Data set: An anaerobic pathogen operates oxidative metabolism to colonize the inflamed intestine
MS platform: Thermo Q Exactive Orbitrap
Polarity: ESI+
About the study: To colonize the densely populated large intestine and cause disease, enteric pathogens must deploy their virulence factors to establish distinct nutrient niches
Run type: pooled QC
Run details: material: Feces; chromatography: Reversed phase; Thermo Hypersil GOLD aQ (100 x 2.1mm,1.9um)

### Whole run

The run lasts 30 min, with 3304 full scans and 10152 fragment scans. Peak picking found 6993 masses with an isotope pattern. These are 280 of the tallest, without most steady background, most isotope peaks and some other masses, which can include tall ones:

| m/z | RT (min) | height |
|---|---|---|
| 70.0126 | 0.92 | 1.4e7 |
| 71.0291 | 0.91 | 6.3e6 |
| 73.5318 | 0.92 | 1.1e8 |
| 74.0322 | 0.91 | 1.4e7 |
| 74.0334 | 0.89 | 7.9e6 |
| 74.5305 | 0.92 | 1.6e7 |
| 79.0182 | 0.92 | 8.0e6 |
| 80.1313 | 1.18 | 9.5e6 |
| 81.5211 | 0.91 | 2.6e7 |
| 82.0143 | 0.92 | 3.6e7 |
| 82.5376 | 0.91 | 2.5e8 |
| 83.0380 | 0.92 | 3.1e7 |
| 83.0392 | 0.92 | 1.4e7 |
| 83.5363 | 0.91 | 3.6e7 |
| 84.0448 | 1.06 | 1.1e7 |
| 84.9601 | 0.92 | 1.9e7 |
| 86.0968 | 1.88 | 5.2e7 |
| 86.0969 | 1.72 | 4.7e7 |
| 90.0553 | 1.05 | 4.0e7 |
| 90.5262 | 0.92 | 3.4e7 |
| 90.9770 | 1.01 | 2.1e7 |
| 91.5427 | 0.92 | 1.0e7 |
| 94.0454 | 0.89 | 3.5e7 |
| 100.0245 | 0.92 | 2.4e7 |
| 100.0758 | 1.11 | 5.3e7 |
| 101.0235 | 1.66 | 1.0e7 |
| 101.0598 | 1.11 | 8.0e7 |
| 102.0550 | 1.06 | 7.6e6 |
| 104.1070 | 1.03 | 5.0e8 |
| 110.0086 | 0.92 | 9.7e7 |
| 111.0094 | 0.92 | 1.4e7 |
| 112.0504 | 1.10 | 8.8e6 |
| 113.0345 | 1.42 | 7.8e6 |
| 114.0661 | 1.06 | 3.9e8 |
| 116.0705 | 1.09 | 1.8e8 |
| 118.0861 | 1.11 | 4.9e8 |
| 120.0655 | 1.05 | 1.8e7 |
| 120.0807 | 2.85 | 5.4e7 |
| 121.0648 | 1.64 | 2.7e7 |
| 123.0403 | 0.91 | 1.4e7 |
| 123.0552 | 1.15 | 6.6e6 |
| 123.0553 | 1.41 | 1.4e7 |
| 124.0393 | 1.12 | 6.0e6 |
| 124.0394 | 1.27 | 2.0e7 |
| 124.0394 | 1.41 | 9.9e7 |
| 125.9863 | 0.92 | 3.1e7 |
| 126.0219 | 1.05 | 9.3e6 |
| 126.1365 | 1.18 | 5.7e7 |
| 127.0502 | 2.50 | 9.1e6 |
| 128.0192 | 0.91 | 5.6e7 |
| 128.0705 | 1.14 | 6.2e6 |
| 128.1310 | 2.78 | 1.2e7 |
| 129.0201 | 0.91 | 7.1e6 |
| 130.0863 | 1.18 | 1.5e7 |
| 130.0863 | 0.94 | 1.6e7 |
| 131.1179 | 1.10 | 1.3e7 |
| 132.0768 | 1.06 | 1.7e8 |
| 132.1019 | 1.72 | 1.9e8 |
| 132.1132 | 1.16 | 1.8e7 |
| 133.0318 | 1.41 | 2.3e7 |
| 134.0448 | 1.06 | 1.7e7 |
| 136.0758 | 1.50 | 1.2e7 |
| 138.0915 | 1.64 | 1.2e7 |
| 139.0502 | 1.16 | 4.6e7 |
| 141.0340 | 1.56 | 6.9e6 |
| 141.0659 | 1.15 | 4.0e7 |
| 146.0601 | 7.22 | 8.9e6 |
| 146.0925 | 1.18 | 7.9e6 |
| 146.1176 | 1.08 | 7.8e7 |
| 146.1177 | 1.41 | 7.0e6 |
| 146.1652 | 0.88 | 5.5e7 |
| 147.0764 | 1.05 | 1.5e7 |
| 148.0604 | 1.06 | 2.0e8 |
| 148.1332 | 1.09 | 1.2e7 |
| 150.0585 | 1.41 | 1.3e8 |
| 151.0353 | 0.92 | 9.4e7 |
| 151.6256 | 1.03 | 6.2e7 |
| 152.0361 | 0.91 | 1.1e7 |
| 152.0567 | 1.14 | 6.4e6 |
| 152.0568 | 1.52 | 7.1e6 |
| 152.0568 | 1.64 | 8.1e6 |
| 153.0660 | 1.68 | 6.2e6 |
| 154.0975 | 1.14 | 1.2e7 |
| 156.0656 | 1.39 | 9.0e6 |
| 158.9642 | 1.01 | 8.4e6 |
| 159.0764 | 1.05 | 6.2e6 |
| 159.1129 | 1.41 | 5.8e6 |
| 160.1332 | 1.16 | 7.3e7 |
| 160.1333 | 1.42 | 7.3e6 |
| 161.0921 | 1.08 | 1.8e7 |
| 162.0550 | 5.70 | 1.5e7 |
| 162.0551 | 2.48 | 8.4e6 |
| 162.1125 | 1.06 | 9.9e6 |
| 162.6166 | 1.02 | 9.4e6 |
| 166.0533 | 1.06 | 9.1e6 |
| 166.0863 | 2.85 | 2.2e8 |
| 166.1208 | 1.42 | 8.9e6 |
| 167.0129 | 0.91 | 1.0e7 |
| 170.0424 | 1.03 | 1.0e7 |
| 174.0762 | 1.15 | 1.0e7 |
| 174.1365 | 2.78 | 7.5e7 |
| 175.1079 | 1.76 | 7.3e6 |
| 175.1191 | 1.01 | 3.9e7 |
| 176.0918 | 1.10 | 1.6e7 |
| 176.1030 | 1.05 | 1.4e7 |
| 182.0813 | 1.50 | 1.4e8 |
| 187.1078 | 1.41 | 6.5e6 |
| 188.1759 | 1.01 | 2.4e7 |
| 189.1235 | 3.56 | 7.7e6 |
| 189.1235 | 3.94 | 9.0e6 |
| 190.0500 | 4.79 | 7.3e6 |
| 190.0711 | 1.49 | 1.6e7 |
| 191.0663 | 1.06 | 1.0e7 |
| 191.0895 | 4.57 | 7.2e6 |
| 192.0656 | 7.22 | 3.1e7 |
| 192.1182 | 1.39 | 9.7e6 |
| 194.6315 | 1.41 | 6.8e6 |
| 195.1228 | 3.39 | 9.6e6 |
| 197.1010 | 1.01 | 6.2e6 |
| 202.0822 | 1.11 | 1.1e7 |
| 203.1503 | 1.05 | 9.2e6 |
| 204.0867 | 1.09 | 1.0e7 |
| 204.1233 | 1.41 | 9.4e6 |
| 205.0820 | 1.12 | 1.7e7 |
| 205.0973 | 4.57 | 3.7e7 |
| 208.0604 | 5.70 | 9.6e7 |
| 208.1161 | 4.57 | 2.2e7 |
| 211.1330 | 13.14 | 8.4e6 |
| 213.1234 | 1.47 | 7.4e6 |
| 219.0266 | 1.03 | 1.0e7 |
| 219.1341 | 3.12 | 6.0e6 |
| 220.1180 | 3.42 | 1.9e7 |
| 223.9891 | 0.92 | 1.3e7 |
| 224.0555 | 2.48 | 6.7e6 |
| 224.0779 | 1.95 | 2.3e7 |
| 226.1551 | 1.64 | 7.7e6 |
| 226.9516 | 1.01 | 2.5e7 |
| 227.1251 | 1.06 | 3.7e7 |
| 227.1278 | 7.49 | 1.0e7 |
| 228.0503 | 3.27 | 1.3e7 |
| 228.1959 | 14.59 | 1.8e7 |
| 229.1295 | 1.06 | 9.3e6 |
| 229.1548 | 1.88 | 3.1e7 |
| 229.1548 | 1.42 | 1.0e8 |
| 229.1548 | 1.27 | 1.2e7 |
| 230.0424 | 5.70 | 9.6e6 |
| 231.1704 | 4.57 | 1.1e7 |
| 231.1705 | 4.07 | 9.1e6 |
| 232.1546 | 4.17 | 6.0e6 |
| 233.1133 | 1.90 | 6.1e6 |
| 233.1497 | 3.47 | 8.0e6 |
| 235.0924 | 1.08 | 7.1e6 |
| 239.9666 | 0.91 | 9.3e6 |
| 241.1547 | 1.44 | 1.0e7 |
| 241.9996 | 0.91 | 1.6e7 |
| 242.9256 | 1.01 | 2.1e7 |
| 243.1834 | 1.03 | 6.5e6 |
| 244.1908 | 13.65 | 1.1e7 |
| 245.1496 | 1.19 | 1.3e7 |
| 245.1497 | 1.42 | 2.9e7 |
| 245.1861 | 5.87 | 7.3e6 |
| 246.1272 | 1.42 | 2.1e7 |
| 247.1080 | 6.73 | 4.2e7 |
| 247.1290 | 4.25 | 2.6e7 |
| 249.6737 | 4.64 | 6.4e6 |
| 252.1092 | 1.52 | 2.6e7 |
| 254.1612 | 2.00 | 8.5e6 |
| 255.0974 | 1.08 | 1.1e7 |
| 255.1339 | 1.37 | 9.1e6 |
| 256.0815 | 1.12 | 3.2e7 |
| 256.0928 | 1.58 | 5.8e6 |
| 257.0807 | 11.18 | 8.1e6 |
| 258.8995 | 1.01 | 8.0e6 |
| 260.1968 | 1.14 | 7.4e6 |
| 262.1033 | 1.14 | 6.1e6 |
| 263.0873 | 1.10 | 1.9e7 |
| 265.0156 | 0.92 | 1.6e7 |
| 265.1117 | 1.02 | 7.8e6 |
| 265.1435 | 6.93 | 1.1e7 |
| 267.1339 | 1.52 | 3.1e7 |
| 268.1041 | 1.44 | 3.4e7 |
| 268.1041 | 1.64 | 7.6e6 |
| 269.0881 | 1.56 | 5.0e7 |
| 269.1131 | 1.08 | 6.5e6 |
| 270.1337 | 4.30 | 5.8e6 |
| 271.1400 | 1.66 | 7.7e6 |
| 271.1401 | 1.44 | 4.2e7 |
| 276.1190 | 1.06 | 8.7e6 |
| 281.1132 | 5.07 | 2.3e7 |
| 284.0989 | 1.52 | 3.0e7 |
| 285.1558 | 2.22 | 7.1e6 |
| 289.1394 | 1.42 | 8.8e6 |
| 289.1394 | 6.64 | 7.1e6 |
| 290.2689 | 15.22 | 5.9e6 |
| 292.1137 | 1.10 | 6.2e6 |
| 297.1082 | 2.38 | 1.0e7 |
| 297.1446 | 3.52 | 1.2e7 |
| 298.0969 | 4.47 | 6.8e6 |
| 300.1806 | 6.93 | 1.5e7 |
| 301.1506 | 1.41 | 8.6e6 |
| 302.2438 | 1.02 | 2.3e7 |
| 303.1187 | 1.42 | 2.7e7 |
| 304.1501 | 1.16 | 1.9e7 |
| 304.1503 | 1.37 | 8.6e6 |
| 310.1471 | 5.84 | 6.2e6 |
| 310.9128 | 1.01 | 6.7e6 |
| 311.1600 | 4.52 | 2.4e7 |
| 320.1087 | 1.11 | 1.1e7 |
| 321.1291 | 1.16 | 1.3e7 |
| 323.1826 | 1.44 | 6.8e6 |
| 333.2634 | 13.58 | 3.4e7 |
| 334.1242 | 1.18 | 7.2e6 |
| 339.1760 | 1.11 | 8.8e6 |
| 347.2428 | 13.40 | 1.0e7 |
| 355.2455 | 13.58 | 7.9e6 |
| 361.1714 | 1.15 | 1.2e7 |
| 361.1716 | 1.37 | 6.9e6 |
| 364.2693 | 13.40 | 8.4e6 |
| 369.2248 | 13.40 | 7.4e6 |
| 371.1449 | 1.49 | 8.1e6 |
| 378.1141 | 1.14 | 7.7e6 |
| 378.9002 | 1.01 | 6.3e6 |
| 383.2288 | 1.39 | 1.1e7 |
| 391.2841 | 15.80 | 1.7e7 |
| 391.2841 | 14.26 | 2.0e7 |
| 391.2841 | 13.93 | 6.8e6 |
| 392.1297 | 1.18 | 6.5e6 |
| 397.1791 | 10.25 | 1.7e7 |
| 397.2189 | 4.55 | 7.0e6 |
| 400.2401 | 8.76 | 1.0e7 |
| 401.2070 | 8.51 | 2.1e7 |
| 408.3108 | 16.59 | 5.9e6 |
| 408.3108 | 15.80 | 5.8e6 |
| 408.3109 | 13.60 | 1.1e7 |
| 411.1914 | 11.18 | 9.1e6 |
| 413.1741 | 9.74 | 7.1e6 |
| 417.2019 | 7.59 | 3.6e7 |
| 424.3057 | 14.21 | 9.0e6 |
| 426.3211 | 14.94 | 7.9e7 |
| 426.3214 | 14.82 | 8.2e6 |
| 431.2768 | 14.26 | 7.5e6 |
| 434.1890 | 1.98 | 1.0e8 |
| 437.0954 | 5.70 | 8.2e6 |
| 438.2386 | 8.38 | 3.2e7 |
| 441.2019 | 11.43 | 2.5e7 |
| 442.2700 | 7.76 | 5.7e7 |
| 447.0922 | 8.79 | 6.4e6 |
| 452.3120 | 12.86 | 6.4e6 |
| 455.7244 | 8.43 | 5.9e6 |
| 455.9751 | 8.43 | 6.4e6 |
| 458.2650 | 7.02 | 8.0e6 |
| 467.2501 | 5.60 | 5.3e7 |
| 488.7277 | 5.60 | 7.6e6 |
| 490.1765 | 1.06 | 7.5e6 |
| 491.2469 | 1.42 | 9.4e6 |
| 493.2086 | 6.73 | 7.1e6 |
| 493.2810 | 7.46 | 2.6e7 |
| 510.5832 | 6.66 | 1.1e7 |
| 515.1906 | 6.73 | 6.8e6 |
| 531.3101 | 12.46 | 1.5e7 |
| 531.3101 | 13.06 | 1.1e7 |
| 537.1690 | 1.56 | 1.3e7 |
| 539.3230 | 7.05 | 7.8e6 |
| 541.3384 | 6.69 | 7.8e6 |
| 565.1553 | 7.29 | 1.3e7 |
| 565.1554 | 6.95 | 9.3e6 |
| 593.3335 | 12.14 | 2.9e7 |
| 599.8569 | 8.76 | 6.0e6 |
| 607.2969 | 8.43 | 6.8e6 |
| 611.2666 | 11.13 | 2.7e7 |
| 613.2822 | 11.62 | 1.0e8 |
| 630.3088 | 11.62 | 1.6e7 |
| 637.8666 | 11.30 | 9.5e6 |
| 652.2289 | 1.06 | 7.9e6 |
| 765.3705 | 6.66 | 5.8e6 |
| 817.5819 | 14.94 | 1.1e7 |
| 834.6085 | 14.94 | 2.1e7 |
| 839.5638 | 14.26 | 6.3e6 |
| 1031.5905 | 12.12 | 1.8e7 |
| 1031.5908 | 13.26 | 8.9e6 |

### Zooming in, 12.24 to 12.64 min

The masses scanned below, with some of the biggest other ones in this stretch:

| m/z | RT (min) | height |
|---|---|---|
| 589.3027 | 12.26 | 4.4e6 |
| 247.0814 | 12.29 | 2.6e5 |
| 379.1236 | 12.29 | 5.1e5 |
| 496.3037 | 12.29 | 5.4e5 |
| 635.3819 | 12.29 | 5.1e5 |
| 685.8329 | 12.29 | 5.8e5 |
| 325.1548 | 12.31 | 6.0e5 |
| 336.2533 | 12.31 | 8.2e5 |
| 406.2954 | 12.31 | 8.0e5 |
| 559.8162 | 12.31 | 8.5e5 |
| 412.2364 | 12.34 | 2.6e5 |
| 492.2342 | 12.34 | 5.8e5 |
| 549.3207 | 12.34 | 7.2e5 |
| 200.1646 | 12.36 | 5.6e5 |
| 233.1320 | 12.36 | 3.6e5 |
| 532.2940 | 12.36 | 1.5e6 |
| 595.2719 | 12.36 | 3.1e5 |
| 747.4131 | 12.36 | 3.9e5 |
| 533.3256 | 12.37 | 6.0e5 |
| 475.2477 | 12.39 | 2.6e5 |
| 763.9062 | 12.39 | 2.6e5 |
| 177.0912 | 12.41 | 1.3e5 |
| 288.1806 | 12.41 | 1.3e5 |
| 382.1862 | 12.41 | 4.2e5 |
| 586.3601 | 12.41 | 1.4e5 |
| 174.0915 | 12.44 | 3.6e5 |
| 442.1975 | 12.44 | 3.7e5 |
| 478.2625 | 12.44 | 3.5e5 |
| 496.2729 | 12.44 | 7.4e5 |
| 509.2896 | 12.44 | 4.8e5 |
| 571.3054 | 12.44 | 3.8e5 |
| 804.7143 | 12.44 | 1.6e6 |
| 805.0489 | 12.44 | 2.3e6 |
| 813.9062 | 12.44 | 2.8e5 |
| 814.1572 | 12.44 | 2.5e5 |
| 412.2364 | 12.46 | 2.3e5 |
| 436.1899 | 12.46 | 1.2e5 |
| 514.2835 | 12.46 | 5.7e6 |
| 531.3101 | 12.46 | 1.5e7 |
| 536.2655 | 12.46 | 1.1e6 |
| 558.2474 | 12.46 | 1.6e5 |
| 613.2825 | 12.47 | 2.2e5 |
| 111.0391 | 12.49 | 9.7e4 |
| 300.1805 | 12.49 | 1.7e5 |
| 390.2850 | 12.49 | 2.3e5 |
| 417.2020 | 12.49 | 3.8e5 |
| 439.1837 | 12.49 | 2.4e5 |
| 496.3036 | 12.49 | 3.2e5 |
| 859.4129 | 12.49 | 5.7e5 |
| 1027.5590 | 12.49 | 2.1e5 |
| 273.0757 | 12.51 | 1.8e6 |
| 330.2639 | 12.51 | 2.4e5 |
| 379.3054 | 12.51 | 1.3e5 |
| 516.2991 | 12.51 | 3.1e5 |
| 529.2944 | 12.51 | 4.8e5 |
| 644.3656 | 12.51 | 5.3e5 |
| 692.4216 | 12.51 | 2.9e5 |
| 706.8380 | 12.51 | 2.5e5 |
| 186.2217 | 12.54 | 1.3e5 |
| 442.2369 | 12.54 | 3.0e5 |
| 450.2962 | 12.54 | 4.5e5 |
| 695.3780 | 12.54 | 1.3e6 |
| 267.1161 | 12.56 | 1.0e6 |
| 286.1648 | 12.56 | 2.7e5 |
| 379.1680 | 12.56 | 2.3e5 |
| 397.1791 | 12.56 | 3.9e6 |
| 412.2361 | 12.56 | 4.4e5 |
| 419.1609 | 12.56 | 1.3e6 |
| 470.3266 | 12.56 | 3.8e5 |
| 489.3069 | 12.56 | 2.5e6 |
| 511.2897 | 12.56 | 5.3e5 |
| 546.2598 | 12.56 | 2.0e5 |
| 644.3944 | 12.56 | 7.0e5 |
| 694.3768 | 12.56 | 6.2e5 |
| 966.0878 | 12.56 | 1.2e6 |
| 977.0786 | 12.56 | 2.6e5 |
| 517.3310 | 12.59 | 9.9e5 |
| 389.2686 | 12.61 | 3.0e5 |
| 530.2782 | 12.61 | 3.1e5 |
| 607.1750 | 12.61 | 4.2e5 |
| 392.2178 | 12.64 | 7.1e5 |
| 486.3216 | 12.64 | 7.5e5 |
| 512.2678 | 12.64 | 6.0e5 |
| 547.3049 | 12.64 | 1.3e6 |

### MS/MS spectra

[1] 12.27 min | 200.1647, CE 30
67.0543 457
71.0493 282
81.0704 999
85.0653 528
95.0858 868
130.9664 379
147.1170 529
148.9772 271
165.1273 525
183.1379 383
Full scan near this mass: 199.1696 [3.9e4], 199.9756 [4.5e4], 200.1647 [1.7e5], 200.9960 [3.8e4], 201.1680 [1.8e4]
Composition C11H22NO2+; not identified further. Confidence 0.98.
Peaks:
- 67.0543 C5H7+ (loss of C6H15NO2)
- 71.0493 C4H7O+ (loss of C7H15NO)
- 81.0704 C6H9+ (loss of C5H13NO2)
- 85.0653 C5H9O+ (loss of C6H13NO)
- 95.0858 C7H11+ (loss of C4H11NO2)
- 147.1170 C11H15+ (loss of 2 H2O + NH3)
- 165.1273 C11H17O+ (loss of H2O + NH3)
- 183.1379 C11H19O2+ (loss of NH3)

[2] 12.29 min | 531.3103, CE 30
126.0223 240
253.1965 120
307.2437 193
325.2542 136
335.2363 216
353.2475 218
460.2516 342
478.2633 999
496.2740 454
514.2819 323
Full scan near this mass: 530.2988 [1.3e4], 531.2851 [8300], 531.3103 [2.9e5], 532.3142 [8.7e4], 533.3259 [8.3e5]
C26H47N2O7S+; most likely C26H43NO7S as [M+NH4]+. No structure assigned. Confidence 0.95.
Peaks:
- 126.0223 C2H8NO3S+
- 460.2516 C26H38NO4S+
- 478.2633 C26H40NO5S+ (loss of 2 H2O + NH3)
- 496.2740 C26H42NO6S+ (loss of H2O + NH3)

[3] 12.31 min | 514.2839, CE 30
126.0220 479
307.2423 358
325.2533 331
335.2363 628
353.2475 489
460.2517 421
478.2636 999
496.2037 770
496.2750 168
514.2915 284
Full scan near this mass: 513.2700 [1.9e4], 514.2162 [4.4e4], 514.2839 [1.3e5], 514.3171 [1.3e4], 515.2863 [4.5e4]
Comes out with scan 2, and together they fit one molecule, C26H43NO7S, as [M+NH4]+ there and [M+H]+ here. Tentatively CC(C=CC(=O)NCCS(=O)(=O)O)C1CCC2C3C(O)C(O)C4CC(O)CCC4(C)C3CCC12C or a related isomer (C26H43NO7S, [M+H]+). Confidence 0.50. Class: Steroids and steroid derivatives.
Peaks:
- 126.0220 C2H8NO3S+
- 307.2423 C23H31+
- 325.2533 C23H33O+
- 335.2363 C24H31O+
- 353.2475 C24H33O2+
- 460.2517 C26H38NO4S+ (loss of 3 H2O)
- 478.2636 C26H40NO5S+ (loss of 2 H2O)

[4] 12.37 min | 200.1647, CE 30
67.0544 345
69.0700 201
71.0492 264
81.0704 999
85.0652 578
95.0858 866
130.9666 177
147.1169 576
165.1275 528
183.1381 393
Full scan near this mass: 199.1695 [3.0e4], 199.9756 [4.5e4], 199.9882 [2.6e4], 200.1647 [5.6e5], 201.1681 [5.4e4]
Composition C11H22NO2+; not identified further. Confidence 0.98.
Peaks:
- 67.0544 C5H7+ (loss of C6H15NO2)
- 69.0700 C5H9+ (loss of C6H13NO2)
- 71.0492 C4H7O+ (loss of C7H15NO)
- 81.0704 C6H9+ (loss of C5H13NO2)
- 85.0652 C5H9O+ (loss of C6H13NO)
- 95.0858 C7H11+ (loss of C4H11NO2)
- 147.1169 C11H15+ (loss of 2 H2O + NH3)
- 165.1275 C11H17O+ (loss of H2O + NH3)
- 183.1381 C11H19O2+ (loss of NH3)

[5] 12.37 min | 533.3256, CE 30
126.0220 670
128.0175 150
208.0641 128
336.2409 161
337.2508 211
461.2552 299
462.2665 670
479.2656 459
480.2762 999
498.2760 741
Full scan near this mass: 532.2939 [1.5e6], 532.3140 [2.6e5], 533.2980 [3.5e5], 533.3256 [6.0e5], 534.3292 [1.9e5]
Composition C26H49N2O7S+; not identified further.

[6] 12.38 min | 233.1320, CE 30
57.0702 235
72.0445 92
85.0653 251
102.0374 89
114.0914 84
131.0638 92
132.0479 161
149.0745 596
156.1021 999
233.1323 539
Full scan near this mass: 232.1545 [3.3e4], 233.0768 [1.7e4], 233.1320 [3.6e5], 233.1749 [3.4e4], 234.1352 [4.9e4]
Composition C10H21N2O2S+; not identified further. Confidence 1.00. Class: Carboxylic acids and derivatives.
Peaks:
- 57.0702 C4H9+ (loss of C6H12N2O2S)
- 72.0445 C3H6NO+ (loss of C7H15NOS)
- 85.0653 C5H9O+ (loss of C5H12N2OS)
- 102.0374 C4H8NS+ (loss of C6H13NO2)
- 114.0914 C6H12NO+ (loss of C4H9NOS)
- 131.0638 C5H11N2S+ (loss of C5H10O2)
- 132.0479 C5H10NOS+ (loss of C5H11NO)
- 149.0745 C5H13N2OS+ (loss of C5H8O)
- 156.1021 C8H14NO2+ (loss of C2H7NS)
- 233.1323 C10H21N2O2S+ precursor

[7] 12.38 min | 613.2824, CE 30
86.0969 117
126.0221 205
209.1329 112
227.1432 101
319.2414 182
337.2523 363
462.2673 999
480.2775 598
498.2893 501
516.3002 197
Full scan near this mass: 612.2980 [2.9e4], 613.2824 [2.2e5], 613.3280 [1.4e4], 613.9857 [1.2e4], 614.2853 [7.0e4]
Composition C26H49N2O10S2+; not identified further.

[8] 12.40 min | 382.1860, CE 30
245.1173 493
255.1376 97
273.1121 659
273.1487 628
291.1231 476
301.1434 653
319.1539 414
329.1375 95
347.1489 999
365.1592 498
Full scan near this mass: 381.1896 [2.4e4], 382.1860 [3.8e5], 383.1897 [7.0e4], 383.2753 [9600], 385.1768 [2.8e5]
C19H28NO7+; most likely C19H24O7 as [M+NH4]+. No structure assigned. Confidence 0.98.
Peaks:
- 245.1173 C15H17O3+ (loss of C4H11NO4)
- 255.1376 C17H19O2+
- 273.1121 C16H17O4+
- 273.1487 C17H21O3+ (loss of C2H7NO4)
- 291.1231 C16H19O5+ (loss of C3H9NO2)
- 301.1434 C18H21O4+
- 319.1539 C18H23O5+ (loss of CH5NO2)
- 347.1489 C19H23O6+ (loss of H2O + NH3)
- 365.1592 C19H25O7+ (loss of NH3)

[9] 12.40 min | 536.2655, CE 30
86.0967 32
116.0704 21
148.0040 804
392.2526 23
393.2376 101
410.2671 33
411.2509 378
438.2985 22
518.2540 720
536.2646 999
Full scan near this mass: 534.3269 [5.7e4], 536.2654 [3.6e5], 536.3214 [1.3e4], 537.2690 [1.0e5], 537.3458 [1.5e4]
Elutes with scan 3, and the two masses fit one molecule, C26H43NO7S, as [M+H]+ there and [M+Na]+ here. Going by this scan only: Tentatively CC(CCC(=O)NCCS(=O)(=O)O)C1CCC2C3C(O)CC4CC(O)CCC4(C)C3CC(=O)C12C or a related isomer (C26H43NO7S, [M+Na]+). Confidence 0.63. Class: Steroids and steroid derivatives.
Peaks:
- 410.2671 C24H37NNaO3+ (loss of C2H6O4S)
- 411.2509 C24H36NaO4+ (loss of C2H7NO3S)
- 518.2540 C26H41NNaO6S+ (loss of H2O)
- 536.2646 C26H43NNaO7S+ precursor

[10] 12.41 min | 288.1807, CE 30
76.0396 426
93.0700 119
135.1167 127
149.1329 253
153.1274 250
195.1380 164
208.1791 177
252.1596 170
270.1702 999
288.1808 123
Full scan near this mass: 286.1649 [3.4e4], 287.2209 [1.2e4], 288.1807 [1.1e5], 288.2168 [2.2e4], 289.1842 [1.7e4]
C14H26NO5+; most likely C14H25NO5 as [M+H]+. No structure assigned. Confidence 0.86.
Peaks:
- 76.0396 C2H6NO2+
- 93.0700 C7H9+ (loss of C7H17NO5)
- 135.1167 C10H15+ (loss of C4H11NO5)
- 149.1329 C11H17+ (loss of C3H9NO5)
- 153.1274 C10H17O+ (loss of C4H9NO4)
- 195.1380 C12H19O2+ (loss of C2H7NO3)
- 252.1596 C14H22NO3+ (loss of 2 H2O)
- 270.1702 C14H24NO4+ (loss of H2O)
- 288.1808 C14H26NO5+ precursor

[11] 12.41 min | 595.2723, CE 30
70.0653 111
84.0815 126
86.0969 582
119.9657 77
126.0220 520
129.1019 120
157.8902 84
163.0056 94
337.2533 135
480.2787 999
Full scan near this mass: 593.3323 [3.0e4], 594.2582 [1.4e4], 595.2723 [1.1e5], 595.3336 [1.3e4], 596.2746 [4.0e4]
Low-mass fragments fit 129.1019 C6H13N2O+, 86.0969 C5H12N+, 70.0653 C4H8N+.

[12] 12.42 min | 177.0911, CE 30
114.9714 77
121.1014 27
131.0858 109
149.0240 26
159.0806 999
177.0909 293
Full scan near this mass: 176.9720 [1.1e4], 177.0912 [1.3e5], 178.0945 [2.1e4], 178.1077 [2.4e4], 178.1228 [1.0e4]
Composition C11H13O2+; not identified further. Confidence 1.00.
Peaks:
- 131.0858 C10H11+ (loss of CH2O2)
- 159.0806 C11H11O+ (loss of H2O)
- 177.0909 C11H13O2+ precursor

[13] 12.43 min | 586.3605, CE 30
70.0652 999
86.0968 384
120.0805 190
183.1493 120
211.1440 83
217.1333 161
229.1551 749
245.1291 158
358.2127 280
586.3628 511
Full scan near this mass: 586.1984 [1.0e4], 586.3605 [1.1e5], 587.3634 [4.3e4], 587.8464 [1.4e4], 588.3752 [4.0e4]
C31H48N5O6+; most likely C31H47N5O6 as [M+H]+. No structure assigned. Confidence 0.98. Class: Polypeptides.
Peaks:
- 70.0652 C4H8N+
- 86.0968 C5H12N+
- 120.0805 C8H10N+
- 183.1493 C10H19N2O+
- 211.1440 C11H19N2O2+
- 217.1333 C13H17N2O+
- 229.1551 C11H21N2O3+
- 245.1291 C14H17N2O2+
- 358.2127 C20H28N3O3+
- 586.3628 C31H48N5O6+ precursor

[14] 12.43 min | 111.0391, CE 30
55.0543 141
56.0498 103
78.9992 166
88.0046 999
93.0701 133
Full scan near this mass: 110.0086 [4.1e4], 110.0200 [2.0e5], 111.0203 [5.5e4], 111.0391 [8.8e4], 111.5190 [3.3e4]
Not annotated. The spectrum may be mixed.

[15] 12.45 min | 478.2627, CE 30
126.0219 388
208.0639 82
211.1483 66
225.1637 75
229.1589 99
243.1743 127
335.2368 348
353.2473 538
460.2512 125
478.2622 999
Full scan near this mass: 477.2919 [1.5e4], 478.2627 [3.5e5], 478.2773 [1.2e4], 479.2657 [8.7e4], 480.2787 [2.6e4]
Comes out with scan 3, and the two masses fit one molecule, C26H43NO7S, as [M+H]+ there and [M+H-2H2O]+ here. The ion is then C26H40NO5S+.
Peaks:
- 126.0219 C2H8NO3S+
- 208.0639 C7H14NO4S+
- 211.1483 C16H19+
- 225.1637 C17H21+
- 229.1589 C16H21O+
- 243.1743 C17H23O+
- 335.2368 C24H31O+
- 353.2473 C24H33O2+ (loss of C2H7NO3S)
- 460.2512 C26H38NO4S+ (loss of H2O)
- 478.2622 C26H40NO5S+ precursor

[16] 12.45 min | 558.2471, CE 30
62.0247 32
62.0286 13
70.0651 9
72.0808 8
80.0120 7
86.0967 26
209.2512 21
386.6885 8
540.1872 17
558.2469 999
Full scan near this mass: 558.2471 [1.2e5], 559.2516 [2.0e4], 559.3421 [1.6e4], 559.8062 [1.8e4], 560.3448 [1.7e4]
Comes out with scan 3, and together they fit one molecule, C26H43NO7S, as [M+H]+ there and [M+2Na-H]+ here. Without that clue: Low-mass fragments fit 86.0967 C5H12N+, 72.0808 C4H10N+, 70.0651 C4H8N+.

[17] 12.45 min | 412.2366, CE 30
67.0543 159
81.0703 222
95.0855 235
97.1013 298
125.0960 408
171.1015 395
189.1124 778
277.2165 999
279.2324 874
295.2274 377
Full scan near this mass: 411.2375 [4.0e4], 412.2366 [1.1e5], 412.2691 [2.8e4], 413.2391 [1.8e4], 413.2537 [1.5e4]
Best ion formula, uncertain: C18H38NO7S+. Confidence 0.72.
Peaks:
- 67.0543 C5H7+
- 81.0703 C6H9+
- 95.0855 C7H11+
- 97.1013 C7H13+
- 125.0960 C8H13O+
- 171.1015 C9H15O3+
- 189.1124 C9H17O4+

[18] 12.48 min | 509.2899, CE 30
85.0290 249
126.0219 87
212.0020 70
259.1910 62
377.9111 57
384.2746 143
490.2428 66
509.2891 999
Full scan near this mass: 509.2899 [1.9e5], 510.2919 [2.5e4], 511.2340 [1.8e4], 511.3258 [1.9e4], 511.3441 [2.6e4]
C23H45N2O8S+; most likely C23H44N2O8S as [M+H]+. No structure assigned. A better scan would help confirm this. Confidence 0.90.
Possible structures for C23H44N2O8S [M+H]+ (probability):
- C[N+](C)(C)CC(CC(=O)[O-])OC(=O)CCCCCCCCCCCCC(=O)NCCS(=O)(=O)O (in silico), p=20%
- not listed, p=80%
Peaks:
- 85.0290 C4H5O2+
- 126.0219 C2H8NO3S+
- 212.0020 C8H6NO4S+
- 259.1910 C14H27O4+
- 384.2746 C21H38NO5+ (loss of C2H7NO3S)
- 509.2891 C23H45N2O8S+ precursor

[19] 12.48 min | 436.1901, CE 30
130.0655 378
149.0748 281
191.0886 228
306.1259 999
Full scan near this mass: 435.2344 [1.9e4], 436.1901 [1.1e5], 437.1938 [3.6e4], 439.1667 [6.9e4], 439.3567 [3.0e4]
C21H30N3O5S+; most likely C21H29N3O5S as [M+H]+. No structure assigned. A better scan would help confirm this. Confidence 0.92.
Possible structures for C21H29N3O5S [M+H]+ (probability):
- CC(C)(CO)C(O)C(=O)NCCC(=O)NCCSC(=O)Cc1c[nH]c2ccccc12 (in silico), p=10%
- not listed, p=90%
Peaks:
- 130.0655 C9H8N+
- 149.0748 C5H13N2OS+
- 191.0886 C12H15S+
- 306.1259 C20H18O3+•

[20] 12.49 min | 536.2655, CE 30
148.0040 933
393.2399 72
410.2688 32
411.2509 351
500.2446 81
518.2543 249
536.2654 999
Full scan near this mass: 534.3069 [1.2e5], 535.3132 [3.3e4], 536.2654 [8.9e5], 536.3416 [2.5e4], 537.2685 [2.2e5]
Appears at about the same time as scan 3, and the two masses fit one molecule, C26H43NO7S, as [M+H]+ there and [M+Na]+ here. Without that clue: [M+Na]+ of C26H43NO7S; probably CC(CCC(=O)NCCS(=O)(=O)O)C1CCC2C3C(O)CC4CC(=O)CCC4(C)C3CC(O)C12C or a near isomer. Confidence 0.80.
Possible structures for C26H43NO7S [M+Na]+ (probability):
- CC(CCC(=O)NCCS(=O)(=O)O)C1CCC2C3C(O)CC4CC(=O)CCC4(C)C3CC(O)C12C, p=15%
- not listed, p=85%
Peaks:
- 411.2509 C24H36NaO4+ (loss of C2H7NO3S)
- 518.2543 C26H41NNaO6S+ (loss of H2O)
- 536.2654 C26H43NNaO7S+ precursor

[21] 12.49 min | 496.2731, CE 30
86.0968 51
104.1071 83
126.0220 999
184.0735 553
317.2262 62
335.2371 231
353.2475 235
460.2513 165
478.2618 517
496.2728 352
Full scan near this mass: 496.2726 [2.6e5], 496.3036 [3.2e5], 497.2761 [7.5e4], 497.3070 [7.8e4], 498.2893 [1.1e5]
Elutes with scan 3, and the two masses fit one molecule, C26H43NO7S, as [M+H]+ there and [M+H-H2O]+ here. From this scan alone: [M+H]+ of C26H41NO6S; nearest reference CC(CCC(=O)NCCS(=O)(=O)O)C1CCC2C3C=CC4CC(=O)CCC4(C)C3CC(O)C12C, or a close isomer.
Peaks:
- 86.0968 C5H12N+
- 126.0220 C2H8NO3S+
- 317.2262 C24H29+
- 335.2371 C24H31O+
- 353.2475 C24H33O2+
- 460.2513 C26H38NO4S+ (loss of 2 H2O)
- 478.2618 C26H40NO5S+ (loss of H2O)
- 496.2728 C26H42NO6S+ precursor

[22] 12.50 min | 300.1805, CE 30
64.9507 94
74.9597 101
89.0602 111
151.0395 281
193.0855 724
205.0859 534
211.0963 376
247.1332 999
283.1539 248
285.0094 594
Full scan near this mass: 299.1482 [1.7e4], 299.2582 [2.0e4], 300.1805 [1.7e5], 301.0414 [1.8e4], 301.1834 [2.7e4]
C15H26NO5+; most likely C15H22O5 as [M+NH4]+. No structure assigned. Confidence 0.70.
Peaks:
- 89.0602 C4H9O2+
- 151.0395 C8H7O3+
- 205.0859 C12H13O3+
- 211.0963 C11H15O4+ (loss of C4H11NO)
- 247.1332 C15H19O3+ (loss of 2 H2O + NH3)
- 283.1539 C15H23O5+ (loss of NH3)

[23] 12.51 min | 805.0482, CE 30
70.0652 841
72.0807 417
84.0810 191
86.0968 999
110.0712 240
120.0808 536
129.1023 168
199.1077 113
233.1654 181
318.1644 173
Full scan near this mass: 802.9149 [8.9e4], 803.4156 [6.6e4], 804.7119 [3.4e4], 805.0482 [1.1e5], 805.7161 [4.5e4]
Low-mass fragments fit 129.1023 C6H13N2O+, 120.0808 C8H10N+, 110.0712 C5H8N3+, 86.0968 C5H12N+, 84.0810 C5H10N+, 72.0807 C4H10N+, 70.0652 C4H8N+.

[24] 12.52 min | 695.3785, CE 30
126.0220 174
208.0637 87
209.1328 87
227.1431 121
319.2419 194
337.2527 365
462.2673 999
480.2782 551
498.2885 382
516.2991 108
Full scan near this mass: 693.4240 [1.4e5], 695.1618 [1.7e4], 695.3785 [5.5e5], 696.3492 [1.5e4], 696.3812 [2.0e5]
Composition C32H59N2O12S+; not identified further.

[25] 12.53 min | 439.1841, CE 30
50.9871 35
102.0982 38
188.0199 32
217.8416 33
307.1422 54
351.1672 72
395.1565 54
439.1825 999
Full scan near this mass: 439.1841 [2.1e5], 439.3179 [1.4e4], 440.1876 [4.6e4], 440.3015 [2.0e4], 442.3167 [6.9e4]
Composition C22H28N2NaO6+; not identified further. This ion alone may not settle the call.

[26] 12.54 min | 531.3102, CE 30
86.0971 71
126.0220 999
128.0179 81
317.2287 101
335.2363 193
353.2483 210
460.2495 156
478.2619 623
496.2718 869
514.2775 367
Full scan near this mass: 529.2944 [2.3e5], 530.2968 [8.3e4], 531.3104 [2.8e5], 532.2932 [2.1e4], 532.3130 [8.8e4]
Comes out with scan 20, and the two masses fit one molecule, C26H43NO7S, as [M+Na]+ there and [M+NH4]+ here. So this ion is probably C26H47N2O7S+.
Possible structures for C26H43NO7S [M+NH4]+ (probability):
- CC(CCC(=O)NCCS(=O)(=O)O)C1CCC2C3C(=O)C(O)C4CC(O)CCC4(C)C3CCC12C (in silico), p=14%
- 7-oxo-taurodeoxycholate, CC(CCC(=O)NCCS(=O)(=O)O)C1CCC2C3C(=O)CC4CC(O)CCC4(C)C3CC(O)C12C, p=14%
- not listed, p=72%
Peaks:
- 86.0971 C5H12N+
- 126.0220 C2H8NO3S+
- 460.2495 C23H40O7S+•
- 478.2619 C26H40NO5S+ (loss of 2 H2O + NH3)
- 496.2718 C26H42NO6S+ (loss of H2O + NH3)

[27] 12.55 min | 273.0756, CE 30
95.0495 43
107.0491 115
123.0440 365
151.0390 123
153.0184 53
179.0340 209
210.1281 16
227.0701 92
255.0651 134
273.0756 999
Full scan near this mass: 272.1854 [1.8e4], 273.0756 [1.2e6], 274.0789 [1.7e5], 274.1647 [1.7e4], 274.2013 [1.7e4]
[M+H]+ of C15H12O5; best candidate, uncertain: BIDD:ER0071, O=C1c2c(O)cc(O)cc2OCC1c1ccc(O)cc1. Confidence 0.52.
Possible structures for C15H12O5 [M+H]+ (probability):
- BIDD:ER0071, O=C1c2c(O)cc(O)cc2OCC1c1ccc(O)cc1, p=52%
- 6-Hydroxydihydrodaidzein, O=C1c2cc(O)c(O)cc2OCC1c1ccc(O)cc1, p=18%
- 8-Hydroxydihydrodaidzein, O=C1c2ccc(O)c(O)c2OCC1c1ccc(O)cc1, p=5%
- 7,8-dihydroxy-3-(4-hydroxyphenyl)-3,4-dihydrochromen-2-one, O=C1Oc2c(ccc(O)c2O)CC1c1ccc(O)cc1, p=4%
- not listed, p=21%
Peaks:
- 95.0495 C6H7O+ (loss of C9H6O4)
- 107.0491 C7H7O+ (loss of C8H6O4)
- 123.0440 C7H7O2+ (loss of C8H6O3)
- 151.0390 C8H7O3+ (loss of C7H6O2)
- 153.0184 C7H5O4+ (loss of C8H8O)
- 179.0340 C9H7O4+ (loss of C6H6O)
- 227.0701 C14H11O3+ (loss of CH2O2)
- 255.0651 C15H11O4+ (loss of H2O)
- 273.0756 C15H13O5+ precursor

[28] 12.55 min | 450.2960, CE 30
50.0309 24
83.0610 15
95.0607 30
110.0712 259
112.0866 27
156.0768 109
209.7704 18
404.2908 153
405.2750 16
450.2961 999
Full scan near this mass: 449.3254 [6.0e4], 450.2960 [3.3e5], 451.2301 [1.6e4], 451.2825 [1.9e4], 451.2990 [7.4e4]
C24H40N3O5+; most likely C24H39N3O5 as [M+H]+. No structure assigned. Confidence 0.75.
Peaks:
- 83.0610 C4H7N2+
- 95.0607 C5H7N2+
- 110.0712 C5H8N3+
- 112.0866 C5H10N3+
- 156.0768 C6H10N3O2+
- 404.2908 C23H38N3O3+ (loss of CH2O2)
- 405.2750 C23H37N2O4+ (loss of CH3NO)
- 450.2961 C24H40N3O5+ precursor

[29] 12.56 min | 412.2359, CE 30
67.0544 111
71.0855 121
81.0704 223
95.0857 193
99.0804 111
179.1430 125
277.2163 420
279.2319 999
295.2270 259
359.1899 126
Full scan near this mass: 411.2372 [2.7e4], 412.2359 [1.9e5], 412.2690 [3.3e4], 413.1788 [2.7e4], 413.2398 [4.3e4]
Best ion formula, uncertain: C18H38NO7S+. Much of the strong signal is not assigned to this ion.

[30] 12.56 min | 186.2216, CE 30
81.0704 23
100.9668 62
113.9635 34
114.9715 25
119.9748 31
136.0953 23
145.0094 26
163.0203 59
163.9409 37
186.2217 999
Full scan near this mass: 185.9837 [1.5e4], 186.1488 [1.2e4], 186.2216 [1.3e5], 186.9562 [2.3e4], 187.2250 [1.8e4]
Best ion formula, uncertain: C12H28N+. A better scan would help confirm this.

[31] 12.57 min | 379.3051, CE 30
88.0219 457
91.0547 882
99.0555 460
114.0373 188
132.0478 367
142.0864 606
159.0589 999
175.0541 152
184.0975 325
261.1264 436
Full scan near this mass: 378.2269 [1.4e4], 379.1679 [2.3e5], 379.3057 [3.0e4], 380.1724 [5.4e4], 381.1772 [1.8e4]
Best ion formula, uncertain: C20H43O6+. This ion alone may not settle the call. The spectrum may be mixed.

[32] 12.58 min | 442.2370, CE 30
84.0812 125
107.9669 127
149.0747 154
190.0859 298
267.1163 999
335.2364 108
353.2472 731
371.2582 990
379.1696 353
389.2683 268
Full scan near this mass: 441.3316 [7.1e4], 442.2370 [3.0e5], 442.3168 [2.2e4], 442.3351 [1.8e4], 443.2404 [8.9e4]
Low-mass fragments fit 84.0812 C5H10N+.

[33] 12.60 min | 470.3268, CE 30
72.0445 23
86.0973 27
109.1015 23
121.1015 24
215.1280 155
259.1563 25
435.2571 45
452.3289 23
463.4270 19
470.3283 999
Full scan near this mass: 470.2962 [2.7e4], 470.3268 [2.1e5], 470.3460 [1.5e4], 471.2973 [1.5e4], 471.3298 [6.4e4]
Best ion formula, uncertain: C29H44NO4+. A better scan would help confirm this. Confidence 0.81.
Possible structures for C29H43NO4 [M+H]+ (probability):
- CC12CCC(N3CCCCC3)CC1(O)CCC1C2CCC2(C)C(c3ccc(=O)oc3)CCC12O, p=24%
- CC(=O)NCC(C)CCC(=O)C(C)=C1C(=O)CC2C3CC=C4CC(O)CCC4(C)C3CCC12C, p=8%
- CC12CCC(N3CCC(O)CC3)CC1CCC1C2CCC2(C)C(c3ccc(=O)oc3)CCC12O, p=7%
- CC12CCC(N3CCCC(O)C3)CC1CCC1C2CCC2(C)C(c3ccc(=O)oc3)CCC12O, p=5%
- not listed, p=56%
Peaks:
- 72.0445 C3H6NO+
- 86.0973 C5H12N+
- 109.1015 C8H13+
- 121.1015 C9H13+
- 215.1280 C11H19O4+
- 259.1563 C16H21NO2+•
- 470.3283 C29H44NO4+ precursor

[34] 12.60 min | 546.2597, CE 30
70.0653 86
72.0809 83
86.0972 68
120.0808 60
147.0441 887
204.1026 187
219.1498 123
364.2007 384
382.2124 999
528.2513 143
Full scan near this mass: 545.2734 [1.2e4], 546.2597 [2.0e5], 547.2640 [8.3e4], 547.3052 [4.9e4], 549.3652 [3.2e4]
Best ion formula, uncertain: C31H36N3O6+. Confidence 0.74.
Peaks:
- 70.0653 C4H8N+
- 72.0809 C4H10N+
- 86.0972 C5H12N+
- 120.0808 C8H10N+
- 147.0441 C9H7O2+
- 204.1026 C12H14NO2+
- 219.1498 C13H19N2O+
- 364.2007 C19H28N2O5+•
- 382.2124 C22H28N3O3+ (loss of C9H8O3)
- 528.2513 C31H34N3O5+ (loss of H2O)

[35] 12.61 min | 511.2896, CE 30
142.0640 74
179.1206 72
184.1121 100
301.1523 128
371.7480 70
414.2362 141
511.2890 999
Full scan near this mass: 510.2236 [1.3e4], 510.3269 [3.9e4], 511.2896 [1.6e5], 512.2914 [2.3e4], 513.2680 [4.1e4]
C26H40N4NaO5+; most likely C26H40N4O5 as [M+Na]+. No structure assigned. A better scan would help confirm this. Confidence 0.93.
Peaks:
- 184.1121 C13H14N+
- 301.1523 C15H22N2NaO3+
- 414.2362 C21H33N3NaO4+ (loss of C5H7NO)
- 511.2890 C26H40N4NaO5+ precursor

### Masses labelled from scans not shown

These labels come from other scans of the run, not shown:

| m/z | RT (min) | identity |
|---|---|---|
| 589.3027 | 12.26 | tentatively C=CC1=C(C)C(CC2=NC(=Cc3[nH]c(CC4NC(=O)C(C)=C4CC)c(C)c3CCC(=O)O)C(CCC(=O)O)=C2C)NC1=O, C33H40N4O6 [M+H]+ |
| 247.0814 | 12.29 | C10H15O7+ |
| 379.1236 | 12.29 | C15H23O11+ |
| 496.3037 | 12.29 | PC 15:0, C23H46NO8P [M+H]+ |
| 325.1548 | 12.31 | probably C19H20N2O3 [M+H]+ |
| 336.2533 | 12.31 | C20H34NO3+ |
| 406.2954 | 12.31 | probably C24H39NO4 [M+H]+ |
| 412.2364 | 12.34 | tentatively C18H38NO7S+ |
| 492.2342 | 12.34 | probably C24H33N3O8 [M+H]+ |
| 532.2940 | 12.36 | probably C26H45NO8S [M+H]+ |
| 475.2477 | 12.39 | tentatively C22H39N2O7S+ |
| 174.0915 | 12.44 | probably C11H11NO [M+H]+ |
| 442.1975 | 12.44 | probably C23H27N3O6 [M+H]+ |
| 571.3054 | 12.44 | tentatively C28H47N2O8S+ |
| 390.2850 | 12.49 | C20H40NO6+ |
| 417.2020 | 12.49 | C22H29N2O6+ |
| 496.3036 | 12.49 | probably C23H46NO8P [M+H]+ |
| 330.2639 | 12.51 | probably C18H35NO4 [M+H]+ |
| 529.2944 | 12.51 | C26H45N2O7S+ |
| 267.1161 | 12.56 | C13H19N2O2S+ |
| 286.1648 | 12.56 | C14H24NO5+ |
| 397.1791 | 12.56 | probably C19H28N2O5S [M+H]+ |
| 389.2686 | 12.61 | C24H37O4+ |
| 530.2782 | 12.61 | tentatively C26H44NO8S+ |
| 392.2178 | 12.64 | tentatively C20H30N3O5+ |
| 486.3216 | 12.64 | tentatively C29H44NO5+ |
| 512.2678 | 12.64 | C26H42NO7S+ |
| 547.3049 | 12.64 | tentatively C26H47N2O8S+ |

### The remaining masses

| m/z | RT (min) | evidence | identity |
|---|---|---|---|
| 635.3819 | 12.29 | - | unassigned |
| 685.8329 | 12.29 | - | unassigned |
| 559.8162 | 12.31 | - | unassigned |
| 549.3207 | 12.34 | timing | probably [M+NH4]+ of the molecule that gives 532.2940 (C26H45NO8S) |
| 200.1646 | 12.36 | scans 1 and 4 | C11H22NO2+ |
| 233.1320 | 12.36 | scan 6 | C10H21N2O2S+ |
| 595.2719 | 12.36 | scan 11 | unassigned |
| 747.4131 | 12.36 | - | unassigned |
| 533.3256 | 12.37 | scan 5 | probably C26H49N2O7S+ |
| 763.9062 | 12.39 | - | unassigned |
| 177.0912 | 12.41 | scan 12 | C11H13O2+ |
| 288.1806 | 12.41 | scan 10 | probably C14H25NO5 [M+H]+ |
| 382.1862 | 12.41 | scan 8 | probably C19H24O7 [M+NH4]+ |
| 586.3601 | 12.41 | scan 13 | probably C31H47N5O6 [M+H]+ |
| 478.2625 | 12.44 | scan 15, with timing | probably [M+H-H2O]+ of the molecule that gives 496.2729 (C26H41NO6S) |
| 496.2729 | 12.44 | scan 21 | tentatively CC(CCC(=O)NCCS(=O)(=O)O)C1CCC2C3C=CC4CC(=O)CCC4(C)C3CC(O)C12C or an isomer, C26H41NO6S [M+H]+ |
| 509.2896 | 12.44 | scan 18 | probably C23H44N2O8S [M+H]+ |
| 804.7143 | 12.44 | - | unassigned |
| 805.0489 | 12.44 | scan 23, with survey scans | probably an isotope peak of 804.7143 |
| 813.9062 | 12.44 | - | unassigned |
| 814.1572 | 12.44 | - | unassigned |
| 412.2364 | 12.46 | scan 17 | tentatively C18H38NO7S+ |
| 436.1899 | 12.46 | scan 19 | probably C21H29N3O5S [M+H]+ |
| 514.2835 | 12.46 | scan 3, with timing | tentatively CC(C=CC(=O)NCCS(=O)(=O)O)C1CCC2C3C(O)C(O)C4CC(O)CCC4(C)C3CCC12C or an isomer, C26H43NO7S [M+H]+, though it may just be [M+H]+ of the molecule that gives 536.2655 (C26H43NO7S) |
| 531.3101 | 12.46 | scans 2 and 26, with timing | probably [M+NH4]+ of the molecule that gives 536.2655 (C26H43NO7S) |
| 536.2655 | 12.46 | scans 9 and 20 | likely CC(CCC(=O)NCCS(=O)(=O)O)C1CCC2C3C(O)CC4CC(=O)CCC4(C)C3CC(O)C12C or an isomer, C26H43NO7S [M+Na]+ |
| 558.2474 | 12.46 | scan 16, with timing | probably [M+2Na-H]+ of the molecule that gives 536.2655 (C26H43NO7S) |
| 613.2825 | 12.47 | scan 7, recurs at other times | probably C26H49N2O10S2+ (perhaps background, or a peak's tail) |
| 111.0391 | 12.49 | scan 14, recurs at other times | unassigned (perhaps background, or a peak's tail) |
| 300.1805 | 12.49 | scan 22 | probably C15H22O5 [M+NH4]+ |
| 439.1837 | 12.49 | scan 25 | probably C22H28N2NaO6+ |
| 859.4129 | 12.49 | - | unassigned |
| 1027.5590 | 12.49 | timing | probably [2M+H]+ of the molecule that gives 536.2655 (C26H43NO7S) |
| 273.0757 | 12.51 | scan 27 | tentatively BIDD:ER0071, C15H12O5 [M+H]+ |
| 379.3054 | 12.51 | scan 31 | tentatively C20H43O6+ (the spectrum may be mixed) |
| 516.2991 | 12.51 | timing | probably an in-source fragment of the molecule that gives 695.3780 (C32H59N2O12S+) |
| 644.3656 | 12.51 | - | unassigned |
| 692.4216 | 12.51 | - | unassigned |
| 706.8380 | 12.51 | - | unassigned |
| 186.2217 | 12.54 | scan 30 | tentatively C12H28N+ |
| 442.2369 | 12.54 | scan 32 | unassigned |
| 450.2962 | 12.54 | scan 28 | probably C24H39N3O5 [M+H]+ |
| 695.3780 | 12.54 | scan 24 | probably C32H59N2O12S+ |
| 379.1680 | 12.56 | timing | probably [M+H-H2O]+ of the molecule that gives 397.1791 (C19H28N2O5S) |
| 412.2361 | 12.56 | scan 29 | tentatively C18H38NO7S+ (the spectrum may be mixed) |
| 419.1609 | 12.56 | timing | probably [M+Na]+ of the molecule that gives 397.1791 (C19H28N2O5S) |
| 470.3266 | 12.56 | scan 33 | tentatively C29H44NO4+ |
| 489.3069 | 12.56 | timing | probably [M+H]+ of the molecule that gives 511.2897 (C26H40N4O5) |
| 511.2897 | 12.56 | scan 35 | probably C26H40N4O5 [M+Na]+ |
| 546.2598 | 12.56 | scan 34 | tentatively C31H36N3O6+ |
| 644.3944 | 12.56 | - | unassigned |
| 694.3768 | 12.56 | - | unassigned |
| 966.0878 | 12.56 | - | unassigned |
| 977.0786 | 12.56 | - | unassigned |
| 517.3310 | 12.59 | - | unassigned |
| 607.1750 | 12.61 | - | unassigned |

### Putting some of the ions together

- At 12.36 min, 2 masses probably come from one molecule, C26H45NO8S: 532.2940 [M+H]+ and 549.3207 [M+NH4]+.
- At 12.44 min, 2 masses probably come from one molecule, tentatively CC(CCC(=O)NCCS(=O)(=O)O)C1CCC2C3C=CC4CC(=O)CCC4(C)C3CC(O)C12C or an isomer (C26H41NO6S): 496.2729 [M+H]+ and 478.2625 [M+H-H2O]+.
- At 12.46 min, 4 masses probably come from one molecule, likely CC(CCC(=O)NCCS(=O)(=O)O)C1CCC2C3C(O)CC4CC(=O)CCC4(C)C3CC(O)C12C or an isomer (C26H43NO7S): 536.2655 [M+Na]+, 531.3101 [M+NH4]+, 558.2474 [M+2Na-H]+ and 1027.5590 [2M+H]+.
- At 12.56 min, 2 masses probably come from one molecule, C26H40N4O5: 511.2897 [M+Na]+ and 489.3069 [M+H]+.
- At 12.56 min, 3 masses probably come from one molecule, C19H28N2O5S: 397.1791 [M+H]+, 419.1609 [M+Na]+ and 379.1680 [M+H-H2O]+.